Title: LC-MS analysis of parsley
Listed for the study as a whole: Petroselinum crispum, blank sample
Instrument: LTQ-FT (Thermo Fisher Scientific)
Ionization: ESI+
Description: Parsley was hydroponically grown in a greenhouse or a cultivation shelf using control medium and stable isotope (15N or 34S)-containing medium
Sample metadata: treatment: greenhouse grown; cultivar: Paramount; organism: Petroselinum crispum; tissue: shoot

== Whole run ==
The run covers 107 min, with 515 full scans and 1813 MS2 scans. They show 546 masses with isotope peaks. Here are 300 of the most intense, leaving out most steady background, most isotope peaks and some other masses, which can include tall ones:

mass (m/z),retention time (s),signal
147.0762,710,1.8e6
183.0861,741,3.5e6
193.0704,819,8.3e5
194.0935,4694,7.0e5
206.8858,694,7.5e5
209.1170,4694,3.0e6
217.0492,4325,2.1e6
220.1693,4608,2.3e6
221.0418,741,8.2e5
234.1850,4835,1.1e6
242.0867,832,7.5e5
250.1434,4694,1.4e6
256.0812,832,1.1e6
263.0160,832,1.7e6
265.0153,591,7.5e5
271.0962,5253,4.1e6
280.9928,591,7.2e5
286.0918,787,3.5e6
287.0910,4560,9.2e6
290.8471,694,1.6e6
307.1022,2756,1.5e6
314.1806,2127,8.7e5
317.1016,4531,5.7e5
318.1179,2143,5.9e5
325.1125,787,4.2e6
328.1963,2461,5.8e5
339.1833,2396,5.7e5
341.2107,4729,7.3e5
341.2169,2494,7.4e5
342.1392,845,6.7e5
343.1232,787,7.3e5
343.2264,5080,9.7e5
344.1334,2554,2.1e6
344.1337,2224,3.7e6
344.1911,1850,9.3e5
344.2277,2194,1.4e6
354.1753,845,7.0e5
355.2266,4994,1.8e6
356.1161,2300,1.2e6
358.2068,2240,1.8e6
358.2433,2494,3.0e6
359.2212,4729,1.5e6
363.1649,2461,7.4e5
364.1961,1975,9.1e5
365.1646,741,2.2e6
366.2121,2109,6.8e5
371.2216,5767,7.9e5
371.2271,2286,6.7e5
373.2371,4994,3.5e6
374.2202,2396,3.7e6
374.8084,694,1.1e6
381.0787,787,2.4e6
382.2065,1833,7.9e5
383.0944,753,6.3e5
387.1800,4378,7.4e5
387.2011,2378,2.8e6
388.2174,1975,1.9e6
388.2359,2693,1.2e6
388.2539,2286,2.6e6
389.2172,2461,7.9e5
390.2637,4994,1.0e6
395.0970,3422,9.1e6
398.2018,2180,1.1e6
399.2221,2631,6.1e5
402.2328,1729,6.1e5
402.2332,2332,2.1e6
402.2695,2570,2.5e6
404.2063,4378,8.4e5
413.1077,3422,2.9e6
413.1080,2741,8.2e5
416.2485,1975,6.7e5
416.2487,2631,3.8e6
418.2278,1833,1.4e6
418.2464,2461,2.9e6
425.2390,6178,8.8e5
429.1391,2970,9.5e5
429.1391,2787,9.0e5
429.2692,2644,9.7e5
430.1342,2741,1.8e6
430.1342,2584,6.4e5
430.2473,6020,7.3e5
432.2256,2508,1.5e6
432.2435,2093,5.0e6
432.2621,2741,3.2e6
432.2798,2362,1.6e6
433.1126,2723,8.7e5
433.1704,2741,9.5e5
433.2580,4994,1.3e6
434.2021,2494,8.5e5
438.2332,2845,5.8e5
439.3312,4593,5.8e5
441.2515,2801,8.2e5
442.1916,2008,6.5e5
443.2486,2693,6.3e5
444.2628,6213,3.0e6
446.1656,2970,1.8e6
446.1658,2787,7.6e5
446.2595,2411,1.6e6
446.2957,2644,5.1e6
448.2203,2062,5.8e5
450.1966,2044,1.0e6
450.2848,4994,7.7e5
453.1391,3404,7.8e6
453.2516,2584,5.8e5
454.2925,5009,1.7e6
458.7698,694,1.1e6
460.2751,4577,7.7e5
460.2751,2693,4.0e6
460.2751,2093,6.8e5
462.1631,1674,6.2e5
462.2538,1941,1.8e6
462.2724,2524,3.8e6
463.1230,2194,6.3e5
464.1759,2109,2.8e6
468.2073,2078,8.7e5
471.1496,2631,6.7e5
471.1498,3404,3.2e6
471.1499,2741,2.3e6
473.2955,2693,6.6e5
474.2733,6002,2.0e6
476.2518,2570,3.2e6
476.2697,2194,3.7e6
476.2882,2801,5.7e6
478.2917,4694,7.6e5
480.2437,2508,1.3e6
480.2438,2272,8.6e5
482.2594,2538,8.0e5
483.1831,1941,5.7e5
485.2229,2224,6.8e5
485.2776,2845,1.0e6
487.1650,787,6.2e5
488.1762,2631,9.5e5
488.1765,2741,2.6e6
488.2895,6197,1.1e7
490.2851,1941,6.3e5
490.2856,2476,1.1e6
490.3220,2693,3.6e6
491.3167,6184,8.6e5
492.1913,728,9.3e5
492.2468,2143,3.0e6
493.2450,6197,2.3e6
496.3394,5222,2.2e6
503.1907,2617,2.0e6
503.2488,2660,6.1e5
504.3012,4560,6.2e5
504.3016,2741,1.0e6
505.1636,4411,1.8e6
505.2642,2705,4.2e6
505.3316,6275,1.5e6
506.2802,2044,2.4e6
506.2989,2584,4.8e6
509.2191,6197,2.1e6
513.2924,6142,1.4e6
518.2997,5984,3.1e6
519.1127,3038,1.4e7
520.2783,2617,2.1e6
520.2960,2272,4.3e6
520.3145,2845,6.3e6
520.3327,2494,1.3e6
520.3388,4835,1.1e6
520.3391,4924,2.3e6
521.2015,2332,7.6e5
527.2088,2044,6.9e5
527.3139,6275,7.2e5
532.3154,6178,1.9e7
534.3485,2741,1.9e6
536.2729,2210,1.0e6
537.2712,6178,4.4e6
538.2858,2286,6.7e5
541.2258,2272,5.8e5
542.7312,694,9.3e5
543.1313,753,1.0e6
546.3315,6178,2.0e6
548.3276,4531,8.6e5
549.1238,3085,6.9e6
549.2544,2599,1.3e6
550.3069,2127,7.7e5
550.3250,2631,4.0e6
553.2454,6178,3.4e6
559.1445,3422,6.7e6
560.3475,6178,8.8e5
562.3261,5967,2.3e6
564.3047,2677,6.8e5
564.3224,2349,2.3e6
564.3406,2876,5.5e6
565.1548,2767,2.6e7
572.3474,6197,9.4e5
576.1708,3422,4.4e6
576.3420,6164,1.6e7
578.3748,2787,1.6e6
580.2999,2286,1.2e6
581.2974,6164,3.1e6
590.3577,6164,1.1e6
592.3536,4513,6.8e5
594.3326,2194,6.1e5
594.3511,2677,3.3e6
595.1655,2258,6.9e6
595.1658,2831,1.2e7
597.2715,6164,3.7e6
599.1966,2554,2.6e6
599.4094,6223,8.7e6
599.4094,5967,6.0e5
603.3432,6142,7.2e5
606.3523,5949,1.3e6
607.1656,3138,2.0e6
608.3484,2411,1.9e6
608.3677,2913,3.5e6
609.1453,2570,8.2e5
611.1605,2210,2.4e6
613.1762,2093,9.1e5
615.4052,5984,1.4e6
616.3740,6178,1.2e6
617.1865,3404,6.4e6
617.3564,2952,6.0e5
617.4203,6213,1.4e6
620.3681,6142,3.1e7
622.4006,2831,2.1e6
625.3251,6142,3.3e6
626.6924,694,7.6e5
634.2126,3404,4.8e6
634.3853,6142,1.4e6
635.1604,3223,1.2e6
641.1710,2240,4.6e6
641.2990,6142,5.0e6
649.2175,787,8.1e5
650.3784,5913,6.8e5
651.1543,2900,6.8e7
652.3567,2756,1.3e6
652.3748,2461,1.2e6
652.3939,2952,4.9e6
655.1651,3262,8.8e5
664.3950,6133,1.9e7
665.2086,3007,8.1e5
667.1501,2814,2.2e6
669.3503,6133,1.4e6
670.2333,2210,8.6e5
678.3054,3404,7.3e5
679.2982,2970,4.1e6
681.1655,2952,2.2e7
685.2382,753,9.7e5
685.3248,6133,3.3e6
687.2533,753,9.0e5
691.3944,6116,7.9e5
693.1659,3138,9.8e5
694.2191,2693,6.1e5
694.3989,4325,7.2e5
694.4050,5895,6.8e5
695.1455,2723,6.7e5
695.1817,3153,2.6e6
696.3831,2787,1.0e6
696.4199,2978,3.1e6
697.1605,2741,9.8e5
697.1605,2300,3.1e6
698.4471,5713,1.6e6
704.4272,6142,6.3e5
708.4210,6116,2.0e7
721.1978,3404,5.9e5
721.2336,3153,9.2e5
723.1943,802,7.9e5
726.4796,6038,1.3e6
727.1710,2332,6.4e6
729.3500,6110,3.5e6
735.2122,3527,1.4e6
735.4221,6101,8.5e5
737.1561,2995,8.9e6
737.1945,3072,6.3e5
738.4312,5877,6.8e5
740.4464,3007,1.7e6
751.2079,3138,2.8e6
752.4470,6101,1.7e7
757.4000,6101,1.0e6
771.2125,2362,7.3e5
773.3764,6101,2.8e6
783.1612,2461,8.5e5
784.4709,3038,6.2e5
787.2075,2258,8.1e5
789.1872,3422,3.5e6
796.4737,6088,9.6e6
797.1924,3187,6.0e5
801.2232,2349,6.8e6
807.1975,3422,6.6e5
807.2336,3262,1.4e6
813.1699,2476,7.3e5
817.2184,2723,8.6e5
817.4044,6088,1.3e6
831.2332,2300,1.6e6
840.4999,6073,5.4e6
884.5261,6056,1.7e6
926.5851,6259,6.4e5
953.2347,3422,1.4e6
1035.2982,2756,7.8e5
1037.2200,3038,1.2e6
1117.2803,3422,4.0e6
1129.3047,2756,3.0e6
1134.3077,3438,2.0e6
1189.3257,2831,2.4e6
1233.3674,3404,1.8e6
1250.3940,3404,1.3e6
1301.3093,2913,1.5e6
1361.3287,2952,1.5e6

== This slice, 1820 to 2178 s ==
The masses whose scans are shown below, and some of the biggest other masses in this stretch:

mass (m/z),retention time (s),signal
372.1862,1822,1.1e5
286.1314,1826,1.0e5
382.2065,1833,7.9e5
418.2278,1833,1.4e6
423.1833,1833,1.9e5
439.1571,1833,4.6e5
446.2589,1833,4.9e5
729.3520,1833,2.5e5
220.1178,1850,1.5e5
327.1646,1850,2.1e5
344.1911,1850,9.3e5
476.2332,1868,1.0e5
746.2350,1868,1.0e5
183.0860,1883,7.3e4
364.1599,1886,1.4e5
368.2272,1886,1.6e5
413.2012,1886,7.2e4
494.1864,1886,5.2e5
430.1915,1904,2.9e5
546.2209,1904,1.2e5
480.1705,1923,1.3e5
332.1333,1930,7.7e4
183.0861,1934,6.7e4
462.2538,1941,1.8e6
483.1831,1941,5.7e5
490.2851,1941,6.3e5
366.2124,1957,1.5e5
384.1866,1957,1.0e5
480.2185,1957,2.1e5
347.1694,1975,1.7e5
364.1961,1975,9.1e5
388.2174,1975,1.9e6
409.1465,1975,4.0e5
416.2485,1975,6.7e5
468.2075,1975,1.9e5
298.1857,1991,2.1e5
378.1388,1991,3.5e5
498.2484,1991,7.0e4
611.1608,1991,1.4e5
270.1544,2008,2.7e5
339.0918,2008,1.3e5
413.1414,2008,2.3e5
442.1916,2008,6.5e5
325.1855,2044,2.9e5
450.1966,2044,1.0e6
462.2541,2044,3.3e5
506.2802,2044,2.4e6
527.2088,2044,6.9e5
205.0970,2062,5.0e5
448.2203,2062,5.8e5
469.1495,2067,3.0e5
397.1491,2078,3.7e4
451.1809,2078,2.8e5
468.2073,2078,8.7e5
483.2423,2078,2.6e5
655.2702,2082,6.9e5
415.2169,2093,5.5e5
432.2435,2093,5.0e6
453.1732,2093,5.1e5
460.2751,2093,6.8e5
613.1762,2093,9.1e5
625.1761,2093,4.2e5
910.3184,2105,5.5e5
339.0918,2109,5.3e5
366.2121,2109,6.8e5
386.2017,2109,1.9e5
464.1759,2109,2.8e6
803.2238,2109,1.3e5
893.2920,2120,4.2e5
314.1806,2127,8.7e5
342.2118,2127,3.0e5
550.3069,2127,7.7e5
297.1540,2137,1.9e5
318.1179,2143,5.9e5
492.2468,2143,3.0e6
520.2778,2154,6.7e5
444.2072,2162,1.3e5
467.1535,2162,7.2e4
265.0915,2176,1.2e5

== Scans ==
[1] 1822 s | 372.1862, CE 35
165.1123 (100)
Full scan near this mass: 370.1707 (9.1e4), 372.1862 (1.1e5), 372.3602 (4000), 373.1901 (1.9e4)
Formula candidates: C14H30NO10+ 0.75. Top candidate: [M+NH4]+ of C14H26O10.

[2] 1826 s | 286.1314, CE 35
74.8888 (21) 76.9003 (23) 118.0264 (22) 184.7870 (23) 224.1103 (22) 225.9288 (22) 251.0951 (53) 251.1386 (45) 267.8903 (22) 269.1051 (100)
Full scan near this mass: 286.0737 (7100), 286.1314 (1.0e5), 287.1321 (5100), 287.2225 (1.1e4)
Neutral losses: NH3 to 269.1051, H2O + NH3 to 251.0951.

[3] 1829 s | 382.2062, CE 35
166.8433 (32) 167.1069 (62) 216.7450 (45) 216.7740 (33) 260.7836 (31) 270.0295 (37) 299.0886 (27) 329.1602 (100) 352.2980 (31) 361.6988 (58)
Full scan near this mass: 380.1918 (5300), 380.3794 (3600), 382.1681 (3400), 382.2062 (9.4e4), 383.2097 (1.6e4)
Ion formula probably C16H32NO9+. This scan alone may not settle the call. Some main peaks are unassigned, so the spectrum may be mixed.

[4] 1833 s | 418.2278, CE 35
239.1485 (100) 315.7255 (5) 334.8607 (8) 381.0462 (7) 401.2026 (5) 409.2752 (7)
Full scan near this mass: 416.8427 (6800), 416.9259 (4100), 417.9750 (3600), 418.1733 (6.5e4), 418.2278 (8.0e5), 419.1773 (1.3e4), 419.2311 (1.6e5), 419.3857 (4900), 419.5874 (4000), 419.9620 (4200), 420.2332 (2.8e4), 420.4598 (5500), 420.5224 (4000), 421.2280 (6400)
Formula candidates: C16H36NO11+ 0.18.

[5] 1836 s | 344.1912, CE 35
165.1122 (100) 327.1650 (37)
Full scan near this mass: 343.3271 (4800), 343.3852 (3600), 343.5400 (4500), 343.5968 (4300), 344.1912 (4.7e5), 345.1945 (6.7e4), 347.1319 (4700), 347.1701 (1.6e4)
Best formula C13H26O9 as [M+NH4]+; not identified further.
Assigned peaks:
  327.1650 C13H27O9+ (NH3 lost)
  165.1122 C7H17O4+ (C6H13NO5 lost)

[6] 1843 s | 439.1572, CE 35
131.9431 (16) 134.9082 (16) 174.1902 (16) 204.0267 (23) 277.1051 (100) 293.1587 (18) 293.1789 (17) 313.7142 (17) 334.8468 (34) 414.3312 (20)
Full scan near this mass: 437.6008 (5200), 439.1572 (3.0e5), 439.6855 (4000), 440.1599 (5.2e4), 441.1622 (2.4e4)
Ion formula probably C19H28NaO10+. Some main peaks are unassigned, so the spectrum may be mixed.

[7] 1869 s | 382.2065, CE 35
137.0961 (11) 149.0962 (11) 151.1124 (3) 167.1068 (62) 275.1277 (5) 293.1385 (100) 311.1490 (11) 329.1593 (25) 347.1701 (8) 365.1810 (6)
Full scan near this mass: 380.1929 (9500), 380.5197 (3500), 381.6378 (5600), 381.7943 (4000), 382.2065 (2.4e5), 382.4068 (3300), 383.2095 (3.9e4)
Ion C16H32NO9+, likely [M+NH4]+ of C16H28O9; structure open.
Assigned peaks:
  365.1810 C16H29O9+ (NH3 lost)
  347.1701 C16H27O8+ (H2O + NH3 lost)
  329.1593 C16H25O7+ (2 H2O + NH3 lost)
  311.1490 C16H23O6+
  293.1385 C16H21O5+
  167.1068 C10H15O2+
  149.0962 C10H13O+
  137.0961 C9H13O+

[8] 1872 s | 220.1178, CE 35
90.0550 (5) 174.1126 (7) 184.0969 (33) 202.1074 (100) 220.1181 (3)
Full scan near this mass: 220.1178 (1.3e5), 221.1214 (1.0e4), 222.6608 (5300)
[M+H]+ of C9H17NO5; probably pantothenic acid, CC(C)(CO)C(O)C(=O)NCCC(=O)O or a near isomer.
Assigned peaks:
  220.1181 C9H18NO5+ precursor
  202.1074 C9H16NO4+ (H2O lost)
  184.0969 C9H14NO3+ (2 H2O lost)
  174.1126 C8H16NO3+ (CH2O2 lost)
  90.0550 C3H8NO2+ (C6H10O3 lost)
Ranked candidates for C9H17NO5 [M+H]+:
  pantothenic acid, CC(C)(CO)C(O)C(=O)NCCC(=O)O 0.40
  CC(C)(CO)C(O)C(=O)OCCC(N)=O 0.03
  none of these 0.57

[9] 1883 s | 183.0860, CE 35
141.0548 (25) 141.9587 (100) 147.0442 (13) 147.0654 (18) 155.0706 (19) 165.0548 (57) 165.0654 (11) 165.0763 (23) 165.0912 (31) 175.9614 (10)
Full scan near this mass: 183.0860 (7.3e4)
Ion formula C6H15O6+; adduct and structure open. Some main peaks are unassigned, so the spectrum may be mixed.

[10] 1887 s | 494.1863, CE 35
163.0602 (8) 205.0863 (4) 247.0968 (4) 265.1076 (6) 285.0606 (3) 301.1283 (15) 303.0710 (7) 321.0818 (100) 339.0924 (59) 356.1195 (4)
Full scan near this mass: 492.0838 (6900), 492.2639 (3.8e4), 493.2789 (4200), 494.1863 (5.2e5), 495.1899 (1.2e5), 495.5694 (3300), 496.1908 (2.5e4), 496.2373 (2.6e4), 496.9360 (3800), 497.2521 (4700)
Ion C20H32NO13+, likely [M+NH4]+ of C20H28O13; structure open.
Assigned peaks:
  339.0924 C12H19O11+ (C8H13NO2 lost)
  321.0818 C12H17O10+ (C8H15NO3 lost)
  303.0710 C12H15O9+ (C8H17NO4 lost)
  301.1283 C14H21O7+ (C6H11NO6 lost)
  265.1076 C14H17O5+
  163.0602 C6H11O5+

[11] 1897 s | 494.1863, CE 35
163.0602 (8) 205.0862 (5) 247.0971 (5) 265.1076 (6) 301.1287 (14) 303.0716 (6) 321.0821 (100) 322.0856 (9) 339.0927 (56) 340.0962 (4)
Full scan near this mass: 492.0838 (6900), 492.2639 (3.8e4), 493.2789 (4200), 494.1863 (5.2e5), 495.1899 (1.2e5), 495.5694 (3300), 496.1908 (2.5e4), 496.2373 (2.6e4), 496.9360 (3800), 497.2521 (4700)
Ion C20H32NO13+, likely [M+NH4]+ of C20H28O13; structure open.
Assigned peaks:
  339.0927 C12H19O11+ (C8H13NO2 lost)
  321.0821 C12H17O10+ (C8H15NO3 lost)
  303.0716 C12H15O9+ (C8H17NO4 lost)
  301.1287 C14H21O7+ (C6H11NO6 lost)
  265.1076 C14H17O5+
  247.0971 C14H15O4+
  205.0862 C12H13O3+
  163.0602 C6H11O5+

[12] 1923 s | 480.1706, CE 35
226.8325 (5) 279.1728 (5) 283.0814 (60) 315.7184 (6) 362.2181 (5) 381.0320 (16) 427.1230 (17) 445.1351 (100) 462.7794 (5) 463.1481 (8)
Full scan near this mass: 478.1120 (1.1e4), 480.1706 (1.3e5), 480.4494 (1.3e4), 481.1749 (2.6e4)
Neutral losses: H2O + NH3 to 445.1351. Formula candidates: C19H30NO13+ 0.50. Under C19H30NO13+: fragment formulas: 445.1351 C19H25O12+, 427.1230 C19H23O11+, 283.0814 C13H15O7+.

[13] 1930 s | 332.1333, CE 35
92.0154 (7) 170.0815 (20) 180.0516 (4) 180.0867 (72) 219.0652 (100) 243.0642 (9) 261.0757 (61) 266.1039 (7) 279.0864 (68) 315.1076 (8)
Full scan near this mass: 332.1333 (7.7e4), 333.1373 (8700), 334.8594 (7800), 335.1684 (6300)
Ion formula C14H22NO8+; adduct and structure open.
Assigned peaks:
  315.1076 C14H19O8+ (NH3 lost)
  279.0864 C14H15O6+ (2 H2O + NH3 lost)
  261.0757 C14H13O5+
  243.0642 C14H11O4+
  219.0652 C12H11O4+
  180.0867 C6H14NO5+ (C8H8O3 lost)
  170.0815 C8H12NO3+ (C6H10O5 lost)

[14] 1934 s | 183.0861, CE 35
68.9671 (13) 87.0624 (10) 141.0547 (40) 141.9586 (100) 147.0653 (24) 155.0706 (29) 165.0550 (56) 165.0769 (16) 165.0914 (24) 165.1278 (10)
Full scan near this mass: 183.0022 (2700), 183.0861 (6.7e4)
Ion formula probably C6H15O6+. Some main peaks are unassigned, so the spectrum may be mixed.

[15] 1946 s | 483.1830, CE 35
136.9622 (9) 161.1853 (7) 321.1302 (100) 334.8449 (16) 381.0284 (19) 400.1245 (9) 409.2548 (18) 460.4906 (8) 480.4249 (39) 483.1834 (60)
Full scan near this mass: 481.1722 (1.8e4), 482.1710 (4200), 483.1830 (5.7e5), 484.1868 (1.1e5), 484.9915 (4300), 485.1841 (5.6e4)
Neutral losses: C6H10O5 to 321.1302.

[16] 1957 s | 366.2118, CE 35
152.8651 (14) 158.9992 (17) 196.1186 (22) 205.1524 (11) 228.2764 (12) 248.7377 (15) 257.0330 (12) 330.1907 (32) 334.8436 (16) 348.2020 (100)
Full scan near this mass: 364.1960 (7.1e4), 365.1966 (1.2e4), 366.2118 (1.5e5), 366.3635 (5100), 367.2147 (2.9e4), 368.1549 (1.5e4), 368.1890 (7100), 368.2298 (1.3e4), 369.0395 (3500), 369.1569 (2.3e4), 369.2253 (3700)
Neutral losses: H2O to 348.2020, 2 H2O to 330.1907. Formula candidates: C16H32NO8+ 0.80. Top candidate: [M+H]+ of C16H31NO8. Under C16H32NO8+: peaks explained: 348.2020 C16H30NO7+, 330.1907 C16H28NO6+, 196.1186 C7H18NO5+.

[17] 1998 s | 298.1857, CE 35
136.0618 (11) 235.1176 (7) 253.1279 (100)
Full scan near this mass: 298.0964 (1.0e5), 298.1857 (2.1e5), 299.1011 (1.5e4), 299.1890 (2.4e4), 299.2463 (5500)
Neutral losses: C2H7N to 253.1279. Formula candidates: C12H28NO7+ 0.79. Under C12H28NO7+: peaks explained: 253.1279 C10H21O7+, 235.1176 C10H19O6+.

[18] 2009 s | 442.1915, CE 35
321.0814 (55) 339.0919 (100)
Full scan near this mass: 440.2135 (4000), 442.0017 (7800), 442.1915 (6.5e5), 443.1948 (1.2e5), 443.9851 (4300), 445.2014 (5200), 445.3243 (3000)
Ion C17H32NO12+, likely [M+NH4]+ of C17H28O12; structure open.
Assigned peaks:
  339.0919 C12H19O11+ (C5H13NO lost)

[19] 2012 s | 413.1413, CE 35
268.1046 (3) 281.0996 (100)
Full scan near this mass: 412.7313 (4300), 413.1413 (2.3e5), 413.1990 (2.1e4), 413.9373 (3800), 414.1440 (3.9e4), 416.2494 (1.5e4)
Tentatively N6-Threonylcarbamoyladenosine, CC(O)C(NC(=O)Nc1ncnc2c1ncn2C1OC(CO)C(O)C1O)C(=O)O or a related isomer (C15H20N6O8, [M+H]+).
Assigned peaks:
  281.0996 C10H13N6O4+ (C5H8O4 lost)
Ranked candidates for C15H20N6O8 [M+H]+:
  N6-Threonylcarbamoyladenosine, CC(O)C(NC(=O)Nc1ncnc2c1ncn2C1OC(CO)C(O)C1O)C(=O)O 0.27
  none of these 0.73

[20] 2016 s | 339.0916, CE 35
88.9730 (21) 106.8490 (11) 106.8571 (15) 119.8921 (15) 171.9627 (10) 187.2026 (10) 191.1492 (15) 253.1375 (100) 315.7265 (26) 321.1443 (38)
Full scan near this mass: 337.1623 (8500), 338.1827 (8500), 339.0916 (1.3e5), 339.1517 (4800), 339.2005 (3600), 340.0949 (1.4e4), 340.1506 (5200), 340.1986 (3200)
Ion formula probably C12H19O11+. Some main peaks are unassigned, so the spectrum may be mixed.

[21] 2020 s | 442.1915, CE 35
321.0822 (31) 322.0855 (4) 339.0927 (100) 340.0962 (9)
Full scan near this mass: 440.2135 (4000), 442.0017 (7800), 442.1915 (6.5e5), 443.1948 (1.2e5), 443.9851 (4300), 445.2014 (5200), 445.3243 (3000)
Ion C17H32NO12+, likely [M+NH4]+ of C17H28O12; structure open.
Assigned peaks:
  339.0927 C12H19O11+ (C5H13NO lost)

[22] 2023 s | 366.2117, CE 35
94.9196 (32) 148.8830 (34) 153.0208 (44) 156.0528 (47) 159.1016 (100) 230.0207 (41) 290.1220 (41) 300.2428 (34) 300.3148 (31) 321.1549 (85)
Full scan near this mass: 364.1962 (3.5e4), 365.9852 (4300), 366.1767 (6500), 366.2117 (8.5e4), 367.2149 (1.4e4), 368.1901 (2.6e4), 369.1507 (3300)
Neutral losses: C2H7N to 321.1549.

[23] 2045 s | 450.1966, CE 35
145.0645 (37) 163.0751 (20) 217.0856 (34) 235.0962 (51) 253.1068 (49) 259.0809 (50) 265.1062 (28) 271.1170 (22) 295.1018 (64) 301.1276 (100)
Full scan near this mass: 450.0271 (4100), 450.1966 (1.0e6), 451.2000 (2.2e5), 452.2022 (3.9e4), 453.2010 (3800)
Ion C19H32NO11+, likely [M+NH4]+ of C19H28O11; structure open.
Assigned peaks:
  301.1276 C14H21O7+ (C5H11NO4 lost)
  295.1018 C11H19O9+ (C8H13NO2 lost)
  271.1170 C13H19O6+ (C6H13NO5 lost)
  259.0809 C11H15O7+ (C8H17NO4 lost)
  253.1068 C13H17O5+ (C6H15NO6 lost)
  235.0962 C13H15O4+
  217.0856 C13H13O3+
  163.0751 C10H11O2+
  145.0645 C10H9O+

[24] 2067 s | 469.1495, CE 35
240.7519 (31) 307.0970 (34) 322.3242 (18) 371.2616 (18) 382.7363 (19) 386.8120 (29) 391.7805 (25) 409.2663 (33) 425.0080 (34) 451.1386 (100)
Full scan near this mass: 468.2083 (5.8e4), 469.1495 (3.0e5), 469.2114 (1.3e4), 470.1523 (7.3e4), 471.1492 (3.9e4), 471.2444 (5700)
Neutral losses: H2O to 451.1386, C6H10O5 to 307.0970.

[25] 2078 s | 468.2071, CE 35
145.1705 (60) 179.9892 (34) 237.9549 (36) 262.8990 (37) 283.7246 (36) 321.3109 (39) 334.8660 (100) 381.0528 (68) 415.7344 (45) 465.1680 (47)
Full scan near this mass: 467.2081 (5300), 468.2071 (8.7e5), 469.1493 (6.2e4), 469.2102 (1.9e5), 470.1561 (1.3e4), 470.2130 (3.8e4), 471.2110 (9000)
No annotation.

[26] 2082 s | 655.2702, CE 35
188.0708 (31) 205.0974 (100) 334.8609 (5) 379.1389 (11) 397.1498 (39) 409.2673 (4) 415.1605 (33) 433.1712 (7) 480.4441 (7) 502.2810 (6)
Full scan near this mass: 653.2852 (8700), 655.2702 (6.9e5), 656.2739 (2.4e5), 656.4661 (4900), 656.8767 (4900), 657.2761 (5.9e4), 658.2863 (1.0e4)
Formula candidates: C30H43N2O14+ 0.51. Top candidate: [M+NH4]+ of C30H39NO14. Under C30H43N2O14+: fragments: 502.2810 C28H40NO7+, 433.1712 C19H29O11+, 415.1605 C19H27O10+, 397.1498 C19H25O9+, 379.1389 C19H23O8+, 205.0974 C11H13N2O2+, 188.0708 C11H10NO2+.

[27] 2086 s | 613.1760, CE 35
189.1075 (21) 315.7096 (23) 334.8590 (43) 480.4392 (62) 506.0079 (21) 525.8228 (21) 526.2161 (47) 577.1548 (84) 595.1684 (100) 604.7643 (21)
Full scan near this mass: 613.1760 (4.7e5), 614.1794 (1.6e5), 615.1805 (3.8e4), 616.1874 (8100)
Ion formula probably C27H33O16+. Some main peaks are unassigned, so the spectrum may be mixed.

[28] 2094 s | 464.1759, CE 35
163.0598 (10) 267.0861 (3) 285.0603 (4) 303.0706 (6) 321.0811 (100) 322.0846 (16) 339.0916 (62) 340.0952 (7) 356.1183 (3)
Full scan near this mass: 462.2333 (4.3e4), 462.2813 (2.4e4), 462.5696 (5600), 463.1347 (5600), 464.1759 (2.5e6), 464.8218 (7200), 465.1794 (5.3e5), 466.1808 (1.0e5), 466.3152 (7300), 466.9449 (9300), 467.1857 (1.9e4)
Ion C19H30NO12+, likely [M+NH4]+ of C19H26O12; structure open.
Assigned peaks:
  339.0916 C12H19O11+ (C7H11NO lost)
  321.0811 C12H17O10+ (C7H13NO2 lost)
  303.0706 C12H15O9+ (C7H15NO3 lost)
  163.0598 C6H11O5+

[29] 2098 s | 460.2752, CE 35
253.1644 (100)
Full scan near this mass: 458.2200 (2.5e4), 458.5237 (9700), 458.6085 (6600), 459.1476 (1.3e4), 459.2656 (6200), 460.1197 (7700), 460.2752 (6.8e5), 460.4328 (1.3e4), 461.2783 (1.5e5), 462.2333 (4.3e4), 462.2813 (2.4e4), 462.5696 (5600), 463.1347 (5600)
Formula candidates: C19H42NO11+ 0.48.

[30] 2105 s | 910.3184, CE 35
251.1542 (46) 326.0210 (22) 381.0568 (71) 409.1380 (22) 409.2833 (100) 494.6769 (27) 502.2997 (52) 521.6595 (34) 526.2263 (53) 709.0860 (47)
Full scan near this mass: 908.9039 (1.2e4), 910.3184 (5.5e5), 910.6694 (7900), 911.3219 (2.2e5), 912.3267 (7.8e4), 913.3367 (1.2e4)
Ion formula probably C38H56NO24+. This ion alone may not settle the call.

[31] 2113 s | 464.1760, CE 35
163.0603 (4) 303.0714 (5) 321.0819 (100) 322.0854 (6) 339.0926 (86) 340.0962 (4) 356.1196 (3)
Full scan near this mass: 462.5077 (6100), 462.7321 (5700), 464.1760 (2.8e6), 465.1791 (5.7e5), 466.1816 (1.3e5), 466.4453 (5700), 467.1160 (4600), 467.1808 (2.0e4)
Ion C19H30NO12+, likely [M+NH4]+ of C19H26O12; structure open.
Assigned peaks:
  339.0926 C12H19O11+ (C7H11NO lost)
  321.0819 C12H17O10+ (C7H13NO2 lost)
  303.0714 C12H15O9+ (C7H15NO3 lost)

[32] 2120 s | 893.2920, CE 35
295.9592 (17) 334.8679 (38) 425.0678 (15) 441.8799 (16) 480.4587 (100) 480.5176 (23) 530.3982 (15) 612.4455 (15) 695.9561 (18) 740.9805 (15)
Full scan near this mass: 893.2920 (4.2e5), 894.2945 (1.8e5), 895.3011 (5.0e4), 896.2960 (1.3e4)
Ion formula probably C38H53O24+. Some main peaks are unassigned, so the spectrum may be mixed.

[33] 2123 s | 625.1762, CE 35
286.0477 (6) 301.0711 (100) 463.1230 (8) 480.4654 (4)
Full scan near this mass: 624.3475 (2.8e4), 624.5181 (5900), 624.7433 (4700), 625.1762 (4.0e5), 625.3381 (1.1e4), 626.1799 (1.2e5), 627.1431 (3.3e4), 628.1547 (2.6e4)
Ion formula C28H33O16+; adduct and structure open.
Assigned peaks:
  463.1230 C22H23O11+ (C6H10O5 lost)
  301.0711 C16H13O6+

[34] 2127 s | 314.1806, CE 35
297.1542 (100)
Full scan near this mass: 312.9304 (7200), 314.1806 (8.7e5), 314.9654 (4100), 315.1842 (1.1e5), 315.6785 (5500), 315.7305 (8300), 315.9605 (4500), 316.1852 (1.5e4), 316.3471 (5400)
Ion formula probably C12H28NO8+.
Assigned peaks:
  297.1542 C12H25O8+ (NH3 lost)

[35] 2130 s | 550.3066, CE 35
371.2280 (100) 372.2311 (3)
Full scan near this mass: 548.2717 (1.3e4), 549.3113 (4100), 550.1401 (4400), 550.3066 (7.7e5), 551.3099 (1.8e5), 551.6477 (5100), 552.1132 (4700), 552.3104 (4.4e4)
Ion C22H48NO14+, likely [M+NH4]+ of C22H44O14; structure open. This scan alone may not settle the call.
Assigned peaks:
  371.2280 C16H35O9+ (C6H13NO5 lost)
Ranked candidates for C22H44O14 [M+NH4]+:
  OCCOCCOCCOCCOCCOCCOCCOCCOC1OC(CO)C(O)C(O)C1O (in silico) 0.16
  none of these 0.84

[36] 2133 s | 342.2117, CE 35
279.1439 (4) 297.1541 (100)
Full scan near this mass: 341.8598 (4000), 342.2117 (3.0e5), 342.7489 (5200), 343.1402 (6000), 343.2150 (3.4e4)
Neutral losses: C2H7N to 297.1541. Formula candidates: C14H32NO8+ 0.86.

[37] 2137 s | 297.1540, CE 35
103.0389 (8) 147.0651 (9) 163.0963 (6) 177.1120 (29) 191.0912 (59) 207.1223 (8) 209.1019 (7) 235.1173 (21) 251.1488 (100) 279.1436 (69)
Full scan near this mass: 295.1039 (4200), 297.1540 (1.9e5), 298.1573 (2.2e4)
Ion formula probably C12H25O8+.
Assigned peaks:
  279.1436 C12H23O7+ (H2O lost)
  251.1488 C11H23O6+ (CH2O2 lost)
  235.1173 C10H19O6+ (C2H6O2 lost)
  209.1019 C8H17O6+ (C4H8O2 lost)
  207.1223 C9H19O5+ (C3H6O3 lost)
  191.0912 C8H15O5+ (C4H10O3 lost)
  177.1120 C8H17O4+ (C4H8O4 lost)
  163.0963 C7H15O4+ (C5H10O4 lost)
  147.0651 C6H11O4+ (C6H14O4 lost)
  103.0389 C4H7O3+ (C8H18O5 lost)

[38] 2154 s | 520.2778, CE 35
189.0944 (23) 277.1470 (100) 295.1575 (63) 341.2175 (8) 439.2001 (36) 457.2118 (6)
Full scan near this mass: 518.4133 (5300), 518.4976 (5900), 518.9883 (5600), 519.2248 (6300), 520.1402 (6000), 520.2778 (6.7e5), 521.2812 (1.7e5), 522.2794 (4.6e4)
Formula candidates: C21H46NO11S+ 0.11.

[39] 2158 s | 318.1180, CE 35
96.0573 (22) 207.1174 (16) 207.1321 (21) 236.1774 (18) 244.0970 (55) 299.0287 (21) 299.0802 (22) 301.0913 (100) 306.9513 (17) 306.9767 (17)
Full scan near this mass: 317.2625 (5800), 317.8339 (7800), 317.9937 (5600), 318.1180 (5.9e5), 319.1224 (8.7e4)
Neutral losses: NH3 to 301.0913.

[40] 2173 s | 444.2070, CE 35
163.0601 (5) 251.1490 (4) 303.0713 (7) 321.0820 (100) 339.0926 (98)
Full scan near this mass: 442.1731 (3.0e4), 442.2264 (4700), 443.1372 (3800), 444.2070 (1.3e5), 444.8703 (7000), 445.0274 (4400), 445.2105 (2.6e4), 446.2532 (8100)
Ion C17H34NO12+, likely [M+NH4]+ of C17H30O12; structure open. Some main peaks are unassigned, so the spectrum may be mixed.

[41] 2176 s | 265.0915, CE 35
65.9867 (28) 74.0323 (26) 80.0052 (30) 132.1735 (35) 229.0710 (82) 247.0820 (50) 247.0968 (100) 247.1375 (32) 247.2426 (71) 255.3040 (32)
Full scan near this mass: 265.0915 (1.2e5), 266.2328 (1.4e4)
Ion formula probably C10H17O8+. This scan alone may not settle the call. Some main peaks are unassigned, so the spectrum may be mixed.

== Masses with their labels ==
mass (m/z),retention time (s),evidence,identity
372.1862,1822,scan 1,unlabelled
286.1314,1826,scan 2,unlabelled
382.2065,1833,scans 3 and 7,probably C16H28O9 [M+NH4]+
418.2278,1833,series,"probably a PEG-type polymer or detergent, one of a series 44.026 Da apart in neutral mass"
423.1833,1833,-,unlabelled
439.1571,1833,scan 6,"tentatively C19H28NaO10+ (the spectrum may be mixed), in a PEG-type series, so probably a contaminant"
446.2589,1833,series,"probably a PEG-type polymer or detergent, one of a series 44.026 Da apart in neutral mass"
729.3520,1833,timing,probably [2M+H]+ of the molecule that gives 382.2065 (C16H28O9)
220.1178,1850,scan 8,"likely pantothenic acid or an isomer, C9H17NO5 [M+H]+"
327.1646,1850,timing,"probably [M+H]+ of the molecule that gives 344.1911 (C13H26O9), in a PEG-type series, so probably a contaminant"
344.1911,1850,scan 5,"probably C13H26O9 [M+NH4]+, in a PEG-type series, so probably a contaminant"
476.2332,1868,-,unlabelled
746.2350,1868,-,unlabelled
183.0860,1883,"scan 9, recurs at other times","probably C6H15O6+ (the spectrum may be mixed) (perhaps background, or a peak's tail)"
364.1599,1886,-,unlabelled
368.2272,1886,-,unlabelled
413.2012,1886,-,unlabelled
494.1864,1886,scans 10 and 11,probably C20H28O13 [M+NH4]+
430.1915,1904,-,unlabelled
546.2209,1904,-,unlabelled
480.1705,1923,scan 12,unlabelled
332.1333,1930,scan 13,C14H22NO8+
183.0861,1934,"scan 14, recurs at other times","tentatively C6H15O6+ (the spectrum may be mixed) (perhaps background, or a peak's tail)"
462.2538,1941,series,"probably a PEG-type polymer or detergent, one of a series 44.026 Da apart in neutral mass"
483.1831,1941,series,"probably a PEG-type polymer or detergent, one of a series 44.026 Da apart in neutral mass"
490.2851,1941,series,"probably a PEG-type polymer or detergent, one of a series 44.026 Da apart in neutral mass"
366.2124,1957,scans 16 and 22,unlabelled
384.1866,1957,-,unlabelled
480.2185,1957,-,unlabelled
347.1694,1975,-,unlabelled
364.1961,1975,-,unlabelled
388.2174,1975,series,"probably a PEG-type polymer or detergent, one of a series 44.026 Da apart in neutral mass"
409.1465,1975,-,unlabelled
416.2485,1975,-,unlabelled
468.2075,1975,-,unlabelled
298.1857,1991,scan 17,unlabelled
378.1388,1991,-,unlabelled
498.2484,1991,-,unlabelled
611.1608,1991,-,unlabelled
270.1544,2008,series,"probably a PEG-type polymer or detergent, one of a series 44.026 Da apart in neutral mass"
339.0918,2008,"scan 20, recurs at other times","tentatively C12H19O11+ (the spectrum may be mixed) (perhaps background, or a peak's tail)"
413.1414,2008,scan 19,"tentatively N6-Threonylcarbamoyladenosine or an isomer, C15H20N6O8 [M+H]+"
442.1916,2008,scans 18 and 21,probably C17H28O12 [M+NH4]+
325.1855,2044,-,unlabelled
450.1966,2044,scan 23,probably C19H28O11 [M+NH4]+
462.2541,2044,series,"probably a PEG-type polymer or detergent, one of a series 44.026 Da apart in neutral mass"
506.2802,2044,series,"probably a PEG-type polymer or detergent, one of a series 44.026 Da apart in neutral mass"
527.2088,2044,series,"probably a PEG-type polymer or detergent, one of a series 44.026 Da apart in neutral mass"
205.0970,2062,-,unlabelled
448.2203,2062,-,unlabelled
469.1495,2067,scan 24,unlabelled
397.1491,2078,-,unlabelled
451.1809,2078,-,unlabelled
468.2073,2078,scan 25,unlabelled
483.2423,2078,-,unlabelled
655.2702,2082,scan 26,unlabelled
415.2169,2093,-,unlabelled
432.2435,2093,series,"probably a PEG-type polymer or detergent, one of a series 44.026 Da apart in neutral mass"
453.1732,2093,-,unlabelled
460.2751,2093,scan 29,unlabelled
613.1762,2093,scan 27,tentatively C27H33O16+ (the spectrum may be mixed)
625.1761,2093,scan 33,C28H33O16+
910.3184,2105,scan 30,tentatively C38H56NO24+
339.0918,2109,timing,probably an in-source fragment of the molecule that gives 464.1759 (C19H26O12)
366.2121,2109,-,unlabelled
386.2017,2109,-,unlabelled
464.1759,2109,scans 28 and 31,probably C19H26O12 [M+NH4]+
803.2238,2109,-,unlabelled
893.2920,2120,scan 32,tentatively C38H53O24+ (the spectrum may be mixed)
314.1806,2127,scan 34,"tentatively C12H28NO8+, in a PEG-type series, so probably a contaminant"
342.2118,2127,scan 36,unlabelled
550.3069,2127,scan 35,"probably C22H44O14 [M+NH4]+, in a PEG-type series, so probably a contaminant"
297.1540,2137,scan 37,tentatively C12H25O8+
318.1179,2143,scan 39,unlabelled
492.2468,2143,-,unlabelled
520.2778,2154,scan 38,unlabelled
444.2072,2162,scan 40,probably C17H30O12 [M+NH4]+ (the spectrum may be mixed)
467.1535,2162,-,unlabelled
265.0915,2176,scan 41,tentatively C10H17O8+ (the spectrum may be mixed)

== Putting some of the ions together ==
- At 1833 s, 2 masses probably come from one molecule, C16H28O9: 382.2065 [M+NH4]+ and 729.3520 [2M+H]+.
- At 1850 s, 2 masses probably come from one molecule, C13H26O9, in a PEG-type series, so probably a contaminant: 344.1911 [M+NH4]+ and 327.1646 [M+H]+.
- At 2109 s, 2 masses probably come from one molecule, C19H26O12: 464.1759 [M+NH4]+ and 339.0918 fragment.